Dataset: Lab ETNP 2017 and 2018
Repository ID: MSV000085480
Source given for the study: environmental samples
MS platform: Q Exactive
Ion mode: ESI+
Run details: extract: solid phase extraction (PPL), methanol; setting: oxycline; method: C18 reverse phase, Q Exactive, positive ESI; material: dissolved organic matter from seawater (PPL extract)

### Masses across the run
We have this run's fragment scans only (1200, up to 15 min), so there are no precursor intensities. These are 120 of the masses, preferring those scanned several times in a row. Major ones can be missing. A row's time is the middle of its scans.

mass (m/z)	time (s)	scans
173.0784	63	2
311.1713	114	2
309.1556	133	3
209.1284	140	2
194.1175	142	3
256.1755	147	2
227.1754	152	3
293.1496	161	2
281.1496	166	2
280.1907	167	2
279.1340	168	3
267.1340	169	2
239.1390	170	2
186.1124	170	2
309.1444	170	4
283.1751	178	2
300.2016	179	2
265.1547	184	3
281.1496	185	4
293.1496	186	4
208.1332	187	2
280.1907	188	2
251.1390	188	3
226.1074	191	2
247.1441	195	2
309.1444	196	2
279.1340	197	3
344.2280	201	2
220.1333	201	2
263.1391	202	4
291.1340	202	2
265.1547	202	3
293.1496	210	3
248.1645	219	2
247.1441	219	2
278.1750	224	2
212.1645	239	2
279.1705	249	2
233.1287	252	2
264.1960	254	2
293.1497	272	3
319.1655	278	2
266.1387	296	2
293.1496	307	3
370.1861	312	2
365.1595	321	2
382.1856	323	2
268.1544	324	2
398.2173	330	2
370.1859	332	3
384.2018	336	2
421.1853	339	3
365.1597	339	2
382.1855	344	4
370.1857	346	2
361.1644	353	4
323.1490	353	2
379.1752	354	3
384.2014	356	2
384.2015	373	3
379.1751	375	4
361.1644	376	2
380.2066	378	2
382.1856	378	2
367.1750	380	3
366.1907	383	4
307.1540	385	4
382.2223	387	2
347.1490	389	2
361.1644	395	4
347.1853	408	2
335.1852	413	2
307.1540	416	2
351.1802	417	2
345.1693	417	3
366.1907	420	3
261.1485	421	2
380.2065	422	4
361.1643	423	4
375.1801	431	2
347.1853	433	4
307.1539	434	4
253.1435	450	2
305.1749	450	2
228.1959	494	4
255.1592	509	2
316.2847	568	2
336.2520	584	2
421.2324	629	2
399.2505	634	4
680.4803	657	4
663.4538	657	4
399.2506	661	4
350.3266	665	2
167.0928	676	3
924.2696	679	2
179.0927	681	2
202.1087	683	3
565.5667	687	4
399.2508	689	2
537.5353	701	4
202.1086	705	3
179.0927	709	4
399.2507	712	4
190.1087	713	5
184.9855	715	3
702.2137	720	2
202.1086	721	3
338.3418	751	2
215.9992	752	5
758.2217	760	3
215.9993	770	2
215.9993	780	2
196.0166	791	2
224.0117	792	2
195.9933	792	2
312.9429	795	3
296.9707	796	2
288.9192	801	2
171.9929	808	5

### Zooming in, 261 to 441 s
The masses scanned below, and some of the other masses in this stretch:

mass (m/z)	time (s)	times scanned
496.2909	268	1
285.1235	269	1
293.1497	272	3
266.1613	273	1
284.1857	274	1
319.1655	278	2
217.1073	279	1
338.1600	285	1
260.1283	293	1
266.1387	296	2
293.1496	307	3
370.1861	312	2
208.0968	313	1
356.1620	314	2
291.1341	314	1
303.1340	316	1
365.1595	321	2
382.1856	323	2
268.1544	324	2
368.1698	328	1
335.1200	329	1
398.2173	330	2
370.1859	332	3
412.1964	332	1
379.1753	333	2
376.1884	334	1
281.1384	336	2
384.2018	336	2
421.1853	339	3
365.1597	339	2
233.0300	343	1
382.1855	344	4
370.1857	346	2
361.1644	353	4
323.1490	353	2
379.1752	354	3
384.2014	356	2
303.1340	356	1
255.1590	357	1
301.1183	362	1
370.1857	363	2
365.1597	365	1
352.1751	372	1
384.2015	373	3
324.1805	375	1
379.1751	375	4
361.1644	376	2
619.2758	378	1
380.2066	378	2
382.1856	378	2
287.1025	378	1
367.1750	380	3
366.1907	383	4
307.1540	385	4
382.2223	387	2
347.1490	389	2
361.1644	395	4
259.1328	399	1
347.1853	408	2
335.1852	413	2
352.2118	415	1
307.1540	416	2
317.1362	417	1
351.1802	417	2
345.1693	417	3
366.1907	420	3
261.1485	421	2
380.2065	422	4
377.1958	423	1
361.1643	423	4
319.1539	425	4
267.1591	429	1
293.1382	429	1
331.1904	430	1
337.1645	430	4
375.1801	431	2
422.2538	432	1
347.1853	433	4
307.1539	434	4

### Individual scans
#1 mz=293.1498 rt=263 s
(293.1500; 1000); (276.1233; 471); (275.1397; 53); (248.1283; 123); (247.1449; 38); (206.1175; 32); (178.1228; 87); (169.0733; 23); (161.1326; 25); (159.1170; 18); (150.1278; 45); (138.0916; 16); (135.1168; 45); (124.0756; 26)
Likely formula C15H20N2O4 ([M+H]+, ion C15H21N2O4+).
Fragment ions: m/z 124.0756 C7H10NO+ (loss of C8H11NO3) | m/z 135.1168 C10H15+ (loss of C5H6N2O4) | m/z 150.1278 C10H16N+ (loss of C5H5NO4) | m/z 161.1326 C12H17+ (loss of C3H4N2O4) | m/z 178.1228 C11H16NO+ (loss of C4H5NO3) | m/z 206.1175 C12H16NO2+ (loss of C3H5NO2) | m/z 247.1449 C14H19N2O2+ (loss of CH2O2) | m/z 248.1283 C14H18NO3+ (loss of CH3NO) | m/z 275.1397 C15H19N2O3+ (loss of H2O) | m/z 276.1233 C15H18NO4+ (loss of NH3) | m/z 293.1500 precursor
Chance of each structure for C15H20N2O4 [M+H]+: 0.17 Bripiodionen, CC(C)C1OC(=C2C(=O)C(CC(N)=O)N=C2O)C=CC1C | 0.09 Epiderstatin, CC1CC(C)C(O)=NC1=CC(=O)CC1CC(=O)N=C(O)C1 | 0.74 not listed

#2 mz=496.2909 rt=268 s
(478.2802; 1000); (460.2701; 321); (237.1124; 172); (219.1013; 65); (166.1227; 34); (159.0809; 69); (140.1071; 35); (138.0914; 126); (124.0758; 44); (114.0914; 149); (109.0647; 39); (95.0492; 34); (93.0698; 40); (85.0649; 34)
The ion is C26H42NO8+.
Fragment ions: m/z 93.0698 C7H9+ | m/z 114.0914 C6H12NO+ | m/z 124.0758 C7H10NO+ | m/z 138.0914 C8H12NO+ | m/z 159.0809 C11H11O+ | m/z 219.1013 C13H15O3+ | m/z 237.1124 C13H17O4+ | m/z 460.2701 C26H38NO6+ (loss of 2 H2O) | m/z 478.2802 C26H40NO7+ (loss of H2O)

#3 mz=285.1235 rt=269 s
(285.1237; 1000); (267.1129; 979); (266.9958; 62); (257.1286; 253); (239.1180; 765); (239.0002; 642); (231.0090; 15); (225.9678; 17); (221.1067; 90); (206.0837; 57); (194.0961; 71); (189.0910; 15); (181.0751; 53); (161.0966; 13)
Likely formula C16H16N2O3 ([M+H]+, ion C16H17N2O3+).
Fragment ions: m/z 194.0961 C14H12N+ (loss of C2H5NO3) | m/z 221.1067 C15H13N2+ (loss of CH2O2 + H2O) | m/z 239.1180 C15H15N2O+ (loss of CH2O2) | m/z 257.1286 C15H17N2O2+ (loss of CO) | m/z 267.1129 C16H15N2O2+ (loss of H2O) | m/z 285.1237 precursor
Chance of each structure for C16H16N2O3 [M+H]+: 0.06 Fusarindole E, O=C(c1nccc2c1[nH]c1ccccc12)C(O)CCCO | 0.04 CC(O)CCc1nc(C(=O)O)cc2c1[nH]c1ccccc12 (in silico) | 0.90 not listed

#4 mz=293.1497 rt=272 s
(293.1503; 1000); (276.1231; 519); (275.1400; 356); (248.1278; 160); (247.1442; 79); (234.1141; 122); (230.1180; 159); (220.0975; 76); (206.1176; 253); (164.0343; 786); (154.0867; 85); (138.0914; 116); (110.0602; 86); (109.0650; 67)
Likely formula C15H20N2O4 ([M+H]+, ion C15H21N2O4+).
Fragment ions: m/z 109.0650 C7H9O+ (loss of C8H12N2O3) | m/z 110.0602 C6H8NO+ (loss of C9H13NO3) | m/z 138.0914 C8H12NO+ (loss of C7H9NO3) | m/z 154.0867 C8H12NO2+ (loss of C7H9NO2) | m/z 164.0343 C8H6NO3+ (loss of C7H15NO) | m/z 206.1176 C12H16NO2+ (loss of C3H5NO2) | m/z 220.0975 C12H14NO3+ (loss of C3H7NO) | m/z 230.1180 C14H16NO2+ (loss of CH5NO2) | m/z 247.1442 C14H19N2O2+ (loss of CH2O2) | m/z 248.1278 C14H18NO3+ (loss of CH3NO) | m/z 275.1400 C15H19N2O3+ (loss of H2O) | m/z 276.1231 C15H18NO4+ (loss of NH3) | m/z 293.1503 precursor
Chance of each structure for C15H20N2O4 [M+H]+: 0.18 Bripiodionen, CC(C)C1OC(=C2C(=O)C(CC(N)=O)N=C2O)C=CC1C | 0.05 Epiderstatin, CC1CC(C)C(O)=NC1=CC(=O)CC1CC(=O)N=C(O)C1 | 0.04 CC1CC(C)C(=O)C(C(=N)CC2CC(=O)NC(=O)C2)C1=O | 0.73 not listed

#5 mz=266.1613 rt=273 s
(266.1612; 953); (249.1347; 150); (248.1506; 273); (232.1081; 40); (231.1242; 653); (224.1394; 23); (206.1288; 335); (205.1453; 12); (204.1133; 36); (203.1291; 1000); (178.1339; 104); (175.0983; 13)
Likely formula C12H19N5O2 ([M+H]+, ion C12H20N5O2+).
Fragment ions: m/z 178.1339 C10H16N3+ (loss of C2H4N2O2) | m/z 203.1291 C11H15N4+ (loss of CH5NO2) | m/z 206.1288 C11H16N3O+ (loss of CH4N2O) | m/z 231.1242 C12H15N4O+ (loss of H2O + NH3) | m/z 248.1506 C12H18N5O+ (loss of H2O) | m/z 249.1347 C12H17N4O2+ (loss of NH3) | m/z 266.1612 precursor

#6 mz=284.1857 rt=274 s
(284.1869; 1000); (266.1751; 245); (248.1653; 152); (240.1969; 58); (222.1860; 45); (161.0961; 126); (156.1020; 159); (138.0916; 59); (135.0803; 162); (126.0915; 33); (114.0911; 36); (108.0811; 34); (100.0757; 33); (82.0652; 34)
The ion is C15H26NO4+.
Fragment ions: m/z 82.0652 C5H8N+ | m/z 100.0757 C5H10NO+ (loss of C10H16O3) | m/z 108.0811 C7H10N+ (loss of C8H16O4) | m/z 114.0911 C6H12NO+ (loss of C9H14O3) | m/z 126.0915 C7H12NO+ (loss of C8H14O3) | m/z 135.0803 C9H11O+ (loss of C6H15NO3) | m/z 138.0916 C8H12NO+ (loss of C7H14O3) | m/z 156.1020 C8H14NO2+ (loss of C7H12O2) | m/z 222.1860 C14H24NO+ (loss of CH2O3) | m/z 240.1969 C14H26NO2+ (loss of CO2) | m/z 248.1653 C15H22NO2+ (loss of 2 H2O) | m/z 266.1751 C15H24NO3+ (loss of H2O) | m/z 284.1869 precursor

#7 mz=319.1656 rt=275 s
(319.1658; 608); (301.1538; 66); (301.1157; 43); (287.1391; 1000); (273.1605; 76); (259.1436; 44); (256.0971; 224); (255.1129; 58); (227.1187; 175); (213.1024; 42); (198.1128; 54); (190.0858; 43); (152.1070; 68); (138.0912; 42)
Likely formula C17H22N2O4 ([M+H]+, ion C17H23N2O4+).
Fragment ions: m/z 138.0912 C8H12NO+ (loss of C9H11NO3) | m/z 152.1070 C9H14NO+ (loss of C8H9NO3) | m/z 190.0858 C11H12NO2+ (loss of C6H11NO2) | m/z 198.1128 C10H16NO3+ (loss of C7H7NO) | m/z 213.1024 C13H13N2O+ (loss of C4H10O3) | m/z 227.1187 C14H15N2O+ (loss of C3H8O3) | m/z 255.1129 C15H15N2O2+ | m/z 256.0971 C15H14NO3+ | m/z 259.1436 C15H19N2O2+ (loss of C2H4O2) | m/z 273.1605 C16H21N2O2+ (loss of CH2O2) | m/z 287.1391 C16H19N2O3+ (loss of CH4O) | m/z 319.1658 precursor

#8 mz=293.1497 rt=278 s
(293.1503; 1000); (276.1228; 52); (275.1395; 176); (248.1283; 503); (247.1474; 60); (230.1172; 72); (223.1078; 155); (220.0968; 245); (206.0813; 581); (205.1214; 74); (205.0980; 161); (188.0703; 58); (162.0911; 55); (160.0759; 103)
The ion is C15H21N2O4+.
Fragment ions: m/z 160.0759 C10H10NO+ (loss of C5H11NO3) | m/z 162.0911 C10H12NO+ (loss of C5H9NO3) | m/z 188.0703 C11H10NO2+ (loss of C4H11NO2) | m/z 205.0980 C11H13N2O2+ (loss of C4H8O2) | m/z 206.0813 C11H12NO3+ (loss of C4H9NO) | m/z 220.0968 C12H14NO3+ (loss of C3H7NO) | m/z 223.1078 C11H15N2O3+ (loss of C4H6O) | m/z 230.1172 C14H16NO2+ (loss of CH5NO2) | m/z 248.1283 C14H18NO3+ (loss of CH3NO) | m/z 275.1395 C15H19N2O3+ (loss of H2O) | m/z 276.1228 C15H18NO4+ (loss of NH3) | m/z 293.1503 precursor

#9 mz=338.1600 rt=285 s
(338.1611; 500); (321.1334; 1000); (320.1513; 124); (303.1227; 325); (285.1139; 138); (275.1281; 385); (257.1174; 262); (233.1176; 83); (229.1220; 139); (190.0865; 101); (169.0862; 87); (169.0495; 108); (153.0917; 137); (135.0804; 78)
The ion is C17H24NO6+.
Fragment ions: m/z 135.0804 C9H11O+ | m/z 153.0917 C9H13O2+ (loss of C8H11NO4) | m/z 169.0495 C8H9O4+ (loss of C9H15NO2) | m/z 169.0862 C9H13O3+ (loss of C8H11NO3) | m/z 190.0865 C11H12NO2+ (loss of C6H12O4) | m/z 229.1220 C15H17O2+ (loss of C2H7NO4) | m/z 233.1176 C14H17O3+ (loss of C3H7NO3) | m/z 257.1174 C16H17O3+ | m/z 275.1281 C16H19O4+ (loss of CH5NO2) | m/z 303.1227 C17H19O5+ (loss of H2O + NH3) | m/z 321.1334 C17H21O6+ (loss of NH3) | m/z 338.1611 precursor

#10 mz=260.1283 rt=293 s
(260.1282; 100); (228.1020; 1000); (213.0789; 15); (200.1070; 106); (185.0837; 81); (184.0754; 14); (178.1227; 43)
Likely formula C15H17NO3 ([M+H]+, ion C15H18NO3+).
Fragment ions: m/z 178.1227 C11H16NO+ (loss of C4H2O2) | m/z 200.1070 C13H14NO+ (loss of C2H4O2) | m/z 228.1020 C14H14NO2+ (loss of CH4O) | m/z 260.1282 precursor

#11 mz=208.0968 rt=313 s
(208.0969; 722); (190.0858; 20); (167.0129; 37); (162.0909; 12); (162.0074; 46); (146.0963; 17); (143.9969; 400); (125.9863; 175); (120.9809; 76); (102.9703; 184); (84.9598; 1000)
Reads as calcium adduct ion (CaC5H18N3O3+).

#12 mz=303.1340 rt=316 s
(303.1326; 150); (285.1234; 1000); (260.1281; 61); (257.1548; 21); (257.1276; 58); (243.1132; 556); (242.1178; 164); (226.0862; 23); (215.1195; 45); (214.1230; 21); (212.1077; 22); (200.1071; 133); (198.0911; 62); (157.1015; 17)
Likely formula C16H18N2O4 ([M+H]+, ion C16H19N2O4+).
Fragment ions: m/z 198.0911 C13H12NO+ (loss of C3H7NO3) | m/z 200.1071 C13H14NO+ (loss of C3H5NO3) | m/z 242.1178 C15H16NO2+ (loss of CH3NO2) | m/z 243.1132 C14H15N2O2+ (loss of C2H4O2) | m/z 260.1281 C15H18NO3+ (loss of HNCO) | m/z 285.1234 C16H17N2O3+ (loss of H2O) | m/z 303.1326 precursor

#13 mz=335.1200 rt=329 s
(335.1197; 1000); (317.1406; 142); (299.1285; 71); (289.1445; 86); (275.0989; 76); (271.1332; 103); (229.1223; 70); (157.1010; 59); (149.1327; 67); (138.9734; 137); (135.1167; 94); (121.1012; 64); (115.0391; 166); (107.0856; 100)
Precursor loses C2H4O2 to 275.0989. By mass alone: 157.1010 C12H13+, 135.1167 C10H15+, 121.1012 C9H13+, 115.0391 C5H7O3+, 107.0856 C8H11+. No formula scored well. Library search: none.

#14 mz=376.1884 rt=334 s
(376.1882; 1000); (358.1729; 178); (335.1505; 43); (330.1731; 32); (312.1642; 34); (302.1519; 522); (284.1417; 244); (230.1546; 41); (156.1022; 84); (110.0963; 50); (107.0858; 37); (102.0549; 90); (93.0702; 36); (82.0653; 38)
By mass alone: 156.1022 C8H14NO2+, 110.0963 C7H12N+, 107.0858 C8H11+, 102.0549 C4H8NO2+, 93.0702 C7H9+, 82.0653 C5H8N+. No formula scored well. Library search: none.

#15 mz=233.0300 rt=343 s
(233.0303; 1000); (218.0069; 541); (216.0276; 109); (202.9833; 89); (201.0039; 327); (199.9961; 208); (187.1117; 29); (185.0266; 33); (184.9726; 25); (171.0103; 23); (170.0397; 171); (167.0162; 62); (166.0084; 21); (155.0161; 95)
Likely formula C9H12O3S2 ([M+H]+, ion C9H13O3S2+).
Fragment ions: m/z 155.0161 C7H7O2S+ (loss of C2H6OS) | m/z 167.0162 C8H7O2S+ | m/z 170.0397 C8H10O2S+• | m/z 171.0103 C7H7O3S+ (loss of C2H6S) | m/z 184.9726 C7H5O2S2+ | m/z 185.0266 C8H9O3S+ (loss of CH4S) | m/z 199.9961 C8H8O2S2+• | m/z 201.0039 C8H9O2S2+ (loss of CH4O) | m/z 202.9833 C7H7O3S2+ (loss of C2H6) | m/z 216.0276 C9H12O2S2+• | m/z 218.0069 C8H10O3S2+• | m/z 233.0303 precursor

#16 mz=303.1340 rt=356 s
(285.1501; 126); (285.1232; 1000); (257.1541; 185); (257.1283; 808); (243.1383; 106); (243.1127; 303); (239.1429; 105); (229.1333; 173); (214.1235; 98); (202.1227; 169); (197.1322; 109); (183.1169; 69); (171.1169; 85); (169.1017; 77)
The ion is C16H19N2O4+.
Fragment ions: m/z 169.1017 C13H13+ (loss of C3H6N2O4) | m/z 171.1169 C13H15+ (loss of C3H4N2O4) | m/z 183.1169 C14H15+ (loss of C2H4N2O4) | m/z 197.1322 C15H17+ (loss of CH2N2O4) | m/z 202.1227 C13H16NO+ (loss of C3H3NO3) | m/z 214.1235 C14H16NO+ (loss of C2H3NO3) | m/z 229.1333 C14H17N2O+ (loss of C2H2O3) | m/z 243.1127 C14H15N2O2+ (loss of C2H4O2) | m/z 257.1283 C15H17N2O2+ (loss of CH2O2) | m/z 285.1232 C16H17N2O3+ (loss of H2O)

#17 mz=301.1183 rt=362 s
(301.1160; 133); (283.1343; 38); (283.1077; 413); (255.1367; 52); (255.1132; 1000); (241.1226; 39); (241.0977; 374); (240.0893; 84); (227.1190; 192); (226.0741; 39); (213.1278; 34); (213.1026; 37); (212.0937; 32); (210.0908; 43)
Likely formula C16H16N2O4 ([M+H]+, ion C16H17N2O4+).
Fragment ions: m/z 210.0908 C14H12NO+ (loss of C2H5NO3) | m/z 241.0977 C14H13N2O2+ (loss of C2H4O2) | m/z 255.1132 C15H15N2O2+ (loss of CH2O2) | m/z 283.1077 C16H15N2O3+ (loss of H2O) | m/z 301.1160 precursor
Chance of each structure for C16H16N2O4 [M+H]+: 0.05 C=CC1=C(C)C(=CC2=C(C)C(=CCC(=O)O)C(=O)N2)NC1=O (in silico) | 0.05 C=CC1=C(C)C(=O)NC1=CC1=C(C)C(=CCC(=O)O)C(=O)N1 (in silico) | 0.90 not listed

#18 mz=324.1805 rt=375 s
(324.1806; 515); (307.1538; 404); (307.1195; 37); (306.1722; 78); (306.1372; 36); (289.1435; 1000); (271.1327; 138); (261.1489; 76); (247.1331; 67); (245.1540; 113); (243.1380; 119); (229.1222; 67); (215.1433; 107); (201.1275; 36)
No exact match. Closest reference: Psilostachyin B, C=C1C(=O)OC2C1CCC(C)=C1CCC(=O)OC12C ([M+NH4]+ 280.1543), shifted by +44.0262 (+C2H4O). (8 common, 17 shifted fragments) Formula C17H22O5, [M+NH4]+. The link is tentative.
Fragment ions: m/z 201.1275 C14H17O+ (loss of C3H9NO4) | m/z 215.1433 C15H19O+ (loss of C2H7NO4) | m/z 229.1222 C15H17O2+ | m/z 243.1380 C16H19O2+ | m/z 245.1540 C16H21O2+ (loss of CH5NO3) | m/z 247.1331 C15H19O3+ (loss of C2H7NO2) | m/z 261.1489 C16H21O3+ (loss of CH5NO2) | m/z 271.1327 C17H19O3+ (loss of 2 H2O + NH3) | m/z 289.1435 C17H21O4+ (loss of H2O + NH3) | m/z 307.1538 C17H23O5+ (loss of NH3) | m/z 324.1806 precursor

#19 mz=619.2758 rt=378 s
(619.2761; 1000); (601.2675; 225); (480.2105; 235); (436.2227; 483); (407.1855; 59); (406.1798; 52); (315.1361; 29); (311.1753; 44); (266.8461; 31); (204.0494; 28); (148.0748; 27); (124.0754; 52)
Likely formula C33H38N4O8 ([M+H]+, ion C33H39N4O8+).
Fragment ions: m/z 124.0754 C7H10NO+ | m/z 311.1753 C19H23N2O2+ | m/z 406.1798 C28H24NO2+ | m/z 407.1855 C25H27O5+ | m/z 436.2227 C25H30N3O4+ (loss of C8H9NO4) | m/z 601.2675 C33H37N4O7+ (loss of H2O) | m/z 619.2761 precursor

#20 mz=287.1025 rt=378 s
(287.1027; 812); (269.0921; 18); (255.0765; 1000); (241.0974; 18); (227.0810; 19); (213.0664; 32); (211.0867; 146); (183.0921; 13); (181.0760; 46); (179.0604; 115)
Likely formula C15H14N2O4 ([M+H]+, ion C15H15N2O4+).
Fragment ions: m/z 179.0604 C12H7N2+ (loss of C3H8O4) | m/z 181.0760 C12H9N2+ (loss of C3H6O4) | m/z 211.0867 C13H11N2O+ (loss of C2H4O3) | m/z 255.0765 C14H11N2O3+ (loss of CH4O) | m/z 287.1027 precursor
Chance of each structure for C15H14N2O4 [M+H]+: 0.19 COC(OC)c1nc(C(=O)O)cc2c1[nH]c1ccccc12 (in silico) | 0.81 not listed

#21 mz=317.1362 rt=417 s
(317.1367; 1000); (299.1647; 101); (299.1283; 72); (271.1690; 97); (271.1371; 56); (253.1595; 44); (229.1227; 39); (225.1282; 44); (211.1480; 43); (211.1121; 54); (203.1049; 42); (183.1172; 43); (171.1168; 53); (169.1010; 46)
By mass alone: 171.1168 C13H15+. No formula scored well. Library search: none.

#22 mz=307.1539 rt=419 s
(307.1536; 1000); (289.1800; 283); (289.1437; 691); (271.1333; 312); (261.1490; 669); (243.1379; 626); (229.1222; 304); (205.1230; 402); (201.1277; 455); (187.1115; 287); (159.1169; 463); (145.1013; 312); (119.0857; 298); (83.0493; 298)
Likely formula C17H22O5 ([M+H]+, ion C17H23O5+).
Fragment ions: m/z 83.0493 C5H7O+ | m/z 119.0857 C9H11+ (loss of C8H12O5) | m/z 145.1013 C11H13+ (loss of C6H10O5) | m/z 159.1169 C12H15+ (loss of C5H8O5) | m/z 187.1115 C13H15O+ (loss of C4H8O4) | m/z 201.1277 C14H17O+ (loss of C3H6O4) | m/z 205.1230 C13H17O2+ (loss of C4H6O3) | m/z 229.1222 C15H17O2+ (loss of C2H6O3) | m/z 243.1379 C16H19O2+ (loss of CH2O2 + H2O) | m/z 261.1490 C16H21O3+ (loss of CH2O2) | m/z 271.1333 C17H19O3+ (loss of 2 H2O) | m/z 289.1437 C17H21O4+ (loss of H2O) | m/z 307.1536 precursor

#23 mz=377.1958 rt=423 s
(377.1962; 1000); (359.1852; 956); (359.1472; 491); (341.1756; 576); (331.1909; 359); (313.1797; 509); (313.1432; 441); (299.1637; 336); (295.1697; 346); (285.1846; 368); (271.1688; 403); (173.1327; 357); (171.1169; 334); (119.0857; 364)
Likely formula C21H28O6 ([M+H]+, ion C21H29O6+).
Fragment ions: m/z 119.0857 C9H11+ | m/z 171.1169 C13H15+ | m/z 173.1327 C13H17+ | m/z 271.1688 C18H23O2+ (loss of C3H6O4) | m/z 285.1846 C19H25O2+ (loss of C2H4O4) | m/z 295.1697 C20H23O2+ | m/z 299.1637 C19H23O3+ (loss of C2H6O3) | m/z 313.1432 C19H21O4+ | m/z 313.1797 C20H25O3+ (loss of CH2O2 + H2O) | m/z 331.1909 C20H27O4+ (loss of CH2O2) | m/z 341.1756 C21H25O4+ (loss of 2 H2O) | m/z 359.1852 C21H27O5+ (loss of H2O) | m/z 377.1962 precursor

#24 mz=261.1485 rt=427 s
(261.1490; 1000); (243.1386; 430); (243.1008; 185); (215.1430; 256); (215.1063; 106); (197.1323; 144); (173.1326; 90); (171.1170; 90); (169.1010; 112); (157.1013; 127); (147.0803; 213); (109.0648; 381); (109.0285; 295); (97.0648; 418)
The ion is C16H21O3+.
Fragment ions: m/z 97.0648 C6H9O+ (loss of C10H12O2) | m/z 109.0285 C6H5O2+ (loss of C10H16O) | m/z 109.0648 C7H9O+ (loss of C9H12O2) | m/z 147.0803 C10H11O+ (loss of C6H10O2) | m/z 157.1013 C12H13+ (loss of C4H8O3) | m/z 169.1010 C13H13+ (loss of C3H8O3) | m/z 171.1170 C13H15+ (loss of C3H6O3) | m/z 173.1326 C13H17+ (loss of C3H4O3) | m/z 197.1323 C15H17+ (loss of CH2O2 + H2O) | m/z 215.1063 C14H15O2+ (loss of C2H6O) | m/z 215.1430 C15H19O+ (loss of CH2O2) | m/z 243.1386 C16H19O2+ (loss of H2O) | m/z 261.1490 precursor

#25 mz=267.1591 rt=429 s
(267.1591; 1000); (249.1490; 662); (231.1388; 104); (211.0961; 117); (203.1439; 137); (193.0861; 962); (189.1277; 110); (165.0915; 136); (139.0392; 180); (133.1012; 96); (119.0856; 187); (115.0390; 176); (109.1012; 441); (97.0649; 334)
The ion is C15H23O4+.
Fragment ions: m/z 97.0649 C6H9O+ (loss of C9H14O3) | m/z 109.1012 C8H13+ (loss of C7H10O4) | m/z 115.0390 C5H7O3+ (loss of C10H16O) | m/z 119.0856 C9H11+ (loss of C6H12O4) | m/z 133.1012 C10H13+ (loss of C5H10O4) | m/z 139.0392 C7H7O3+ (loss of C8H16O) | m/z 165.0915 C10H13O2+ (loss of C5H10O2) | m/z 189.1277 C13H17O+ (loss of C2H6O3) | m/z 193.0861 C11H13O3+ (loss of C4H10O) | m/z 203.1439 C14H19O+ (loss of CH2O2 + H2O) | m/z 211.0961 C11H15O4+ (loss of C4H8) | m/z 231.1388 C15H19O2+ (loss of 2 H2O) | m/z 249.1490 C15H21O3+ (loss of H2O) | m/z 267.1591 precursor

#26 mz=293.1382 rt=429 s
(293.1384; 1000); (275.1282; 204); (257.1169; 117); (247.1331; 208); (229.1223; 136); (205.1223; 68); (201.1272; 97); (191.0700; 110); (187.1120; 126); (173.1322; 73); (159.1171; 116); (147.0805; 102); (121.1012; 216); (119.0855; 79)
The ion is C16H21O5+.
Fragment ions: m/z 119.0855 C9H11+ (loss of C7H10O5) | m/z 121.1012 C9H13+ (loss of C7H8O5) | m/z 147.0805 C10H11O+ (loss of C6H10O4) | m/z 159.1171 C12H15+ (loss of C4H6O5) | m/z 173.1322 C13H17+ (loss of C3H4O5) | m/z 187.1120 C13H15O+ (loss of C3H6O4) | m/z 191.0700 C11H11O3+ (loss of C5H10O2) | m/z 201.1272 C14H17O+ (loss of C2H4O4) | m/z 205.1223 C13H17O2+ (loss of C3H4O3) | m/z 229.1223 C15H17O2+ (loss of CH2O2 + H2O) | m/z 247.1331 C15H19O3+ (loss of CH2O2) | m/z 257.1169 C16H17O3+ (loss of 2 H2O) | m/z 275.1282 C16H19O4+ (loss of H2O) | m/z 293.1384 precursor
Chance of each structure for C16H20O5 [M+H]+: 0.18 CC1C2(C)C(=O)OCC2(C)C23CC4OC4(C)C12CC(=O)O3 | 0.82 not listed

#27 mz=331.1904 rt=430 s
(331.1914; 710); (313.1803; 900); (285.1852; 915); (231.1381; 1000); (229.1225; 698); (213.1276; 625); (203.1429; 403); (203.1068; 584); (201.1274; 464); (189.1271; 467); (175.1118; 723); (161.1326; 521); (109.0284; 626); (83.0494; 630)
The ion is C20H27O4+.
Fragment ions: m/z 83.0494 C5H7O+ | m/z 109.0284 C6H5O2+ | m/z 161.1326 C12H17+ (loss of C8H10O4) | m/z 175.1118 C12H15O+ (loss of C8H12O3) | m/z 189.1271 C13H17O+ (loss of C7H10O3) | m/z 201.1274 C14H17O+ (loss of C6H10O3) | m/z 203.1068 C13H15O2+ (loss of C7H12O2) | m/z 203.1429 C14H19O+ (loss of C6H8O3) | m/z 213.1276 C15H17O+ (loss of C5H10O3) | m/z 229.1225 C15H17O2+ (loss of C5H10O2) | m/z 231.1381 C15H19O2+ (loss of C5H8O2) | m/z 285.1852 C19H25O2+ (loss of CH2O2) | m/z 313.1803 C20H25O3+ (loss of H2O) | m/z 331.1914 precursor

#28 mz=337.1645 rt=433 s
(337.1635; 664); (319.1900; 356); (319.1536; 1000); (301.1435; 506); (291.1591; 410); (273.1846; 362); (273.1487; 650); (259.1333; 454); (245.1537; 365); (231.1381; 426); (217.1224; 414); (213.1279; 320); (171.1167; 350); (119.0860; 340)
The ion is C18H25O6+.
Fragment ions: m/z 119.0860 C9H11+ | m/z 171.1167 C13H15+ (loss of C5H10O6) | m/z 213.1279 C15H17O+ (loss of C3H8O5) | m/z 217.1224 C14H17O2+ (loss of C4H8O4) | m/z 231.1381 C15H19O2+ (loss of C3H6O4) | m/z 245.1537 C16H21O2+ (loss of C2H4O4) | m/z 259.1333 C16H19O3+ (loss of C2H6O3) | m/z 273.1487 C17H21O3+ (loss of CH2O2 + H2O) | m/z 291.1591 C17H23O4+ (loss of CH2O2) | m/z 301.1435 C18H21O4+ (loss of 2 H2O) | m/z 319.1536 C18H23O5+ (loss of H2O) | m/z 337.1635 precursor

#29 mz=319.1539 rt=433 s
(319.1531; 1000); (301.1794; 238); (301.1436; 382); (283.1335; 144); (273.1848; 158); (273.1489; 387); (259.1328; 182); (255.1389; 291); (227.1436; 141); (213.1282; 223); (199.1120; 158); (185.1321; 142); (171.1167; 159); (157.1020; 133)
The ion is C18H23O5+. Possibly formed in the source.
Fragment ions: m/z 157.1020 C12H13+ (loss of C6H10O5) | m/z 171.1167 C13H15+ (loss of C5H8O5) | m/z 185.1321 C14H17+ (loss of C4H6O5) | m/z 199.1120 C14H15O+ (loss of C4H8O4) | m/z 213.1282 C15H17O+ (loss of C3H6O4) | m/z 227.1436 C16H19O+ (loss of C2H4O4) | m/z 255.1389 C17H19O2+ (loss of CH2O2 + H2O) | m/z 259.1328 C16H19O3+ (loss of C2H4O2) | m/z 273.1489 C17H21O3+ (loss of CH2O2) | m/z 283.1335 C18H19O3+ (loss of 2 H2O) | m/z 301.1436 C18H21O4+ (loss of H2O) | m/z 319.1531 precursor

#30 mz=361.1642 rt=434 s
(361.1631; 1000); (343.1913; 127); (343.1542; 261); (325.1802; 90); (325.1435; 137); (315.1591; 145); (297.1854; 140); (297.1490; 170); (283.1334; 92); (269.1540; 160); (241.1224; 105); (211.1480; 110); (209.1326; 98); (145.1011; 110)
Likely formula C20H24O6 ([M+H]+, ion C20H25O6+).
Fragment ions: m/z 145.1011 C11H13+ | m/z 209.1326 C16H17+ (loss of C4H8O6) | m/z 211.1480 C16H19+ (loss of C4H6O6) | m/z 241.1224 C16H17O2+ (loss of C4H8O4) | m/z 269.1540 C18H21O2+ (loss of C2H4O4) | m/z 283.1334 C18H19O3+ (loss of C2H6O3) | m/z 297.1490 C19H21O3+ (loss of CH2O2 + H2O) | m/z 315.1591 C19H23O4+ (loss of CH2O2) | m/z 325.1435 C20H21O4+ (loss of 2 H2O) | m/z 343.1542 C20H23O5+ (loss of H2O) | m/z 361.1631 precursor

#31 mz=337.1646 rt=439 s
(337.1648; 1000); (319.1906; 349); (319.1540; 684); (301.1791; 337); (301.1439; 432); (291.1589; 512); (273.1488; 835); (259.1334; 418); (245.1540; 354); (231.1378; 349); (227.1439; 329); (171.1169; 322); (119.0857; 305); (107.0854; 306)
The ion is C18H25O6+.
Fragment ions: m/z 107.0854 C8H11+ | m/z 119.0857 C9H11+ | m/z 171.1169 C13H15+ (loss of C5H10O6) | m/z 227.1439 C16H19O+ (loss of C2H6O5) | m/z 231.1378 C15H19O2+ (loss of C3H6O4) | m/z 245.1540 C16H21O2+ (loss of C2H4O4) | m/z 259.1334 C16H19O3+ (loss of C2H6O3) | m/z 273.1488 C17H21O3+ (loss of CH2O2 + H2O) | m/z 291.1589 C17H23O4+ (loss of CH2O2) | m/z 301.1439 C18H21O4+ (loss of 2 H2O) | m/z 319.1540 C18H23O5+ (loss of H2O) | m/z 337.1648 precursor

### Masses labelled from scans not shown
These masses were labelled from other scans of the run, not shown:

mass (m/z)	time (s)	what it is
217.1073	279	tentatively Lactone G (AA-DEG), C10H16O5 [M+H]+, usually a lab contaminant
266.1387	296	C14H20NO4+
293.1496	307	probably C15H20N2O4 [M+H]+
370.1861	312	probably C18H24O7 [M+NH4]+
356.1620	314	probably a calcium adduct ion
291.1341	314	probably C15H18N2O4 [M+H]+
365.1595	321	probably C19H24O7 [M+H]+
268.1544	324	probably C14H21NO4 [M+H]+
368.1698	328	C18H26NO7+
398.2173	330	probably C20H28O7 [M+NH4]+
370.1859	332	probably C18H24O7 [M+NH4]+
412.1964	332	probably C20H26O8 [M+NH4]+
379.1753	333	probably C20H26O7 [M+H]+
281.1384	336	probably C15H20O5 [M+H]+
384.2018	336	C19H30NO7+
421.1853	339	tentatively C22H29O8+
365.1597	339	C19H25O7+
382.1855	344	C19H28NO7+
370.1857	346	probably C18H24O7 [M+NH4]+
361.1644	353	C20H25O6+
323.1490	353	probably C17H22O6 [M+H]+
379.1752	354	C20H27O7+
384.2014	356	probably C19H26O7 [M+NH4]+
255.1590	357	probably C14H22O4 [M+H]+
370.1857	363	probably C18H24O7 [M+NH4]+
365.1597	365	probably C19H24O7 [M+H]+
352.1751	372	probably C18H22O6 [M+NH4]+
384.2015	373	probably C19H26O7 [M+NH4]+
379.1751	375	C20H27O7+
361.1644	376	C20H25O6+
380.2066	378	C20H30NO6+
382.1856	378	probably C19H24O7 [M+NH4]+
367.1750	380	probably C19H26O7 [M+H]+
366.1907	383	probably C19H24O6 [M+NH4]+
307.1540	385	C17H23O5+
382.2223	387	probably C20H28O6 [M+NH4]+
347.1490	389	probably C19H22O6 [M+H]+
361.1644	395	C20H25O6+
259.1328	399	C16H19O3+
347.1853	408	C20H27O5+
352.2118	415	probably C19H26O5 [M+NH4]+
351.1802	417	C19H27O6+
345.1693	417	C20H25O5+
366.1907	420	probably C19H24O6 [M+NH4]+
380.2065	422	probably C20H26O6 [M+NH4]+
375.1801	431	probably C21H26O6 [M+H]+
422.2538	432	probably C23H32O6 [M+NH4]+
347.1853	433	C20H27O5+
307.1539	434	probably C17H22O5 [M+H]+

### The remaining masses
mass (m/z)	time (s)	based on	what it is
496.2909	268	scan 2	C26H42NO8+
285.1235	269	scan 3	probably C16H16N2O3 [M+H]+
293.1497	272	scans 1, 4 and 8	probably C15H20N2O4 [M+H]+
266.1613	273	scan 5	probably C12H19N5O2 [M+H]+
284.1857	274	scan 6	C15H26NO4+
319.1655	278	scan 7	probably C17H22N2O4 [M+H]+
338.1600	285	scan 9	C17H24NO6+
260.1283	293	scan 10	probably C15H17NO3 [M+H]+
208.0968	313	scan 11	probably a calcium adduct ion
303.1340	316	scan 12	probably C16H18N2O4 [M+H]+
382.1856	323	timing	probably [M+NH4]+ of the molecule that gives 365.1595 (C19H24O7)
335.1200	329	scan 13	no label
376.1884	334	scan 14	no label
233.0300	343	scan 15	probably C9H12O3S2 [M+H]+
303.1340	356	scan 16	C16H19N2O4+
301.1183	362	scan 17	probably C16H16N2O4 [M+H]+
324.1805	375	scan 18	probably C17H22O5 [M+NH4]+
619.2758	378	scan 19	probably C33H38N4O8 [M+H]+
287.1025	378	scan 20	probably C15H14N2O4 [M+H]+
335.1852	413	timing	probably [M+H]+ of the molecule that gives 352.2118 (C19H26O5)
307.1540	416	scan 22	probably C17H22O5 [M+H]+
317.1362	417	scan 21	no label
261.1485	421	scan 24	C16H21O3+
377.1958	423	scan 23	probably C21H28O6 [M+H]+
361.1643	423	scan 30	probably C20H24O6 [M+H]+
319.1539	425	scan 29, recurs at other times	C18H23O5+ (perhaps background, or a peak's tail)
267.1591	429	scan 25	C15H23O4+
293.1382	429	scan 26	C16H21O5+
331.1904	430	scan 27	C20H27O4+
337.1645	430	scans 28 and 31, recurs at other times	C18H25O6+ (perhaps background, or a peak's tail)

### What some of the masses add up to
- At 321 s, 2 masses probably come from one molecule, C19H24O7: 365.1595 [M+H]+ and 382.1856 [M+NH4]+.
- At 415 s, 2 masses probably come from one molecule, C19H26O5: 352.2118 [M+NH4]+ and 335.1852 [M+H]+.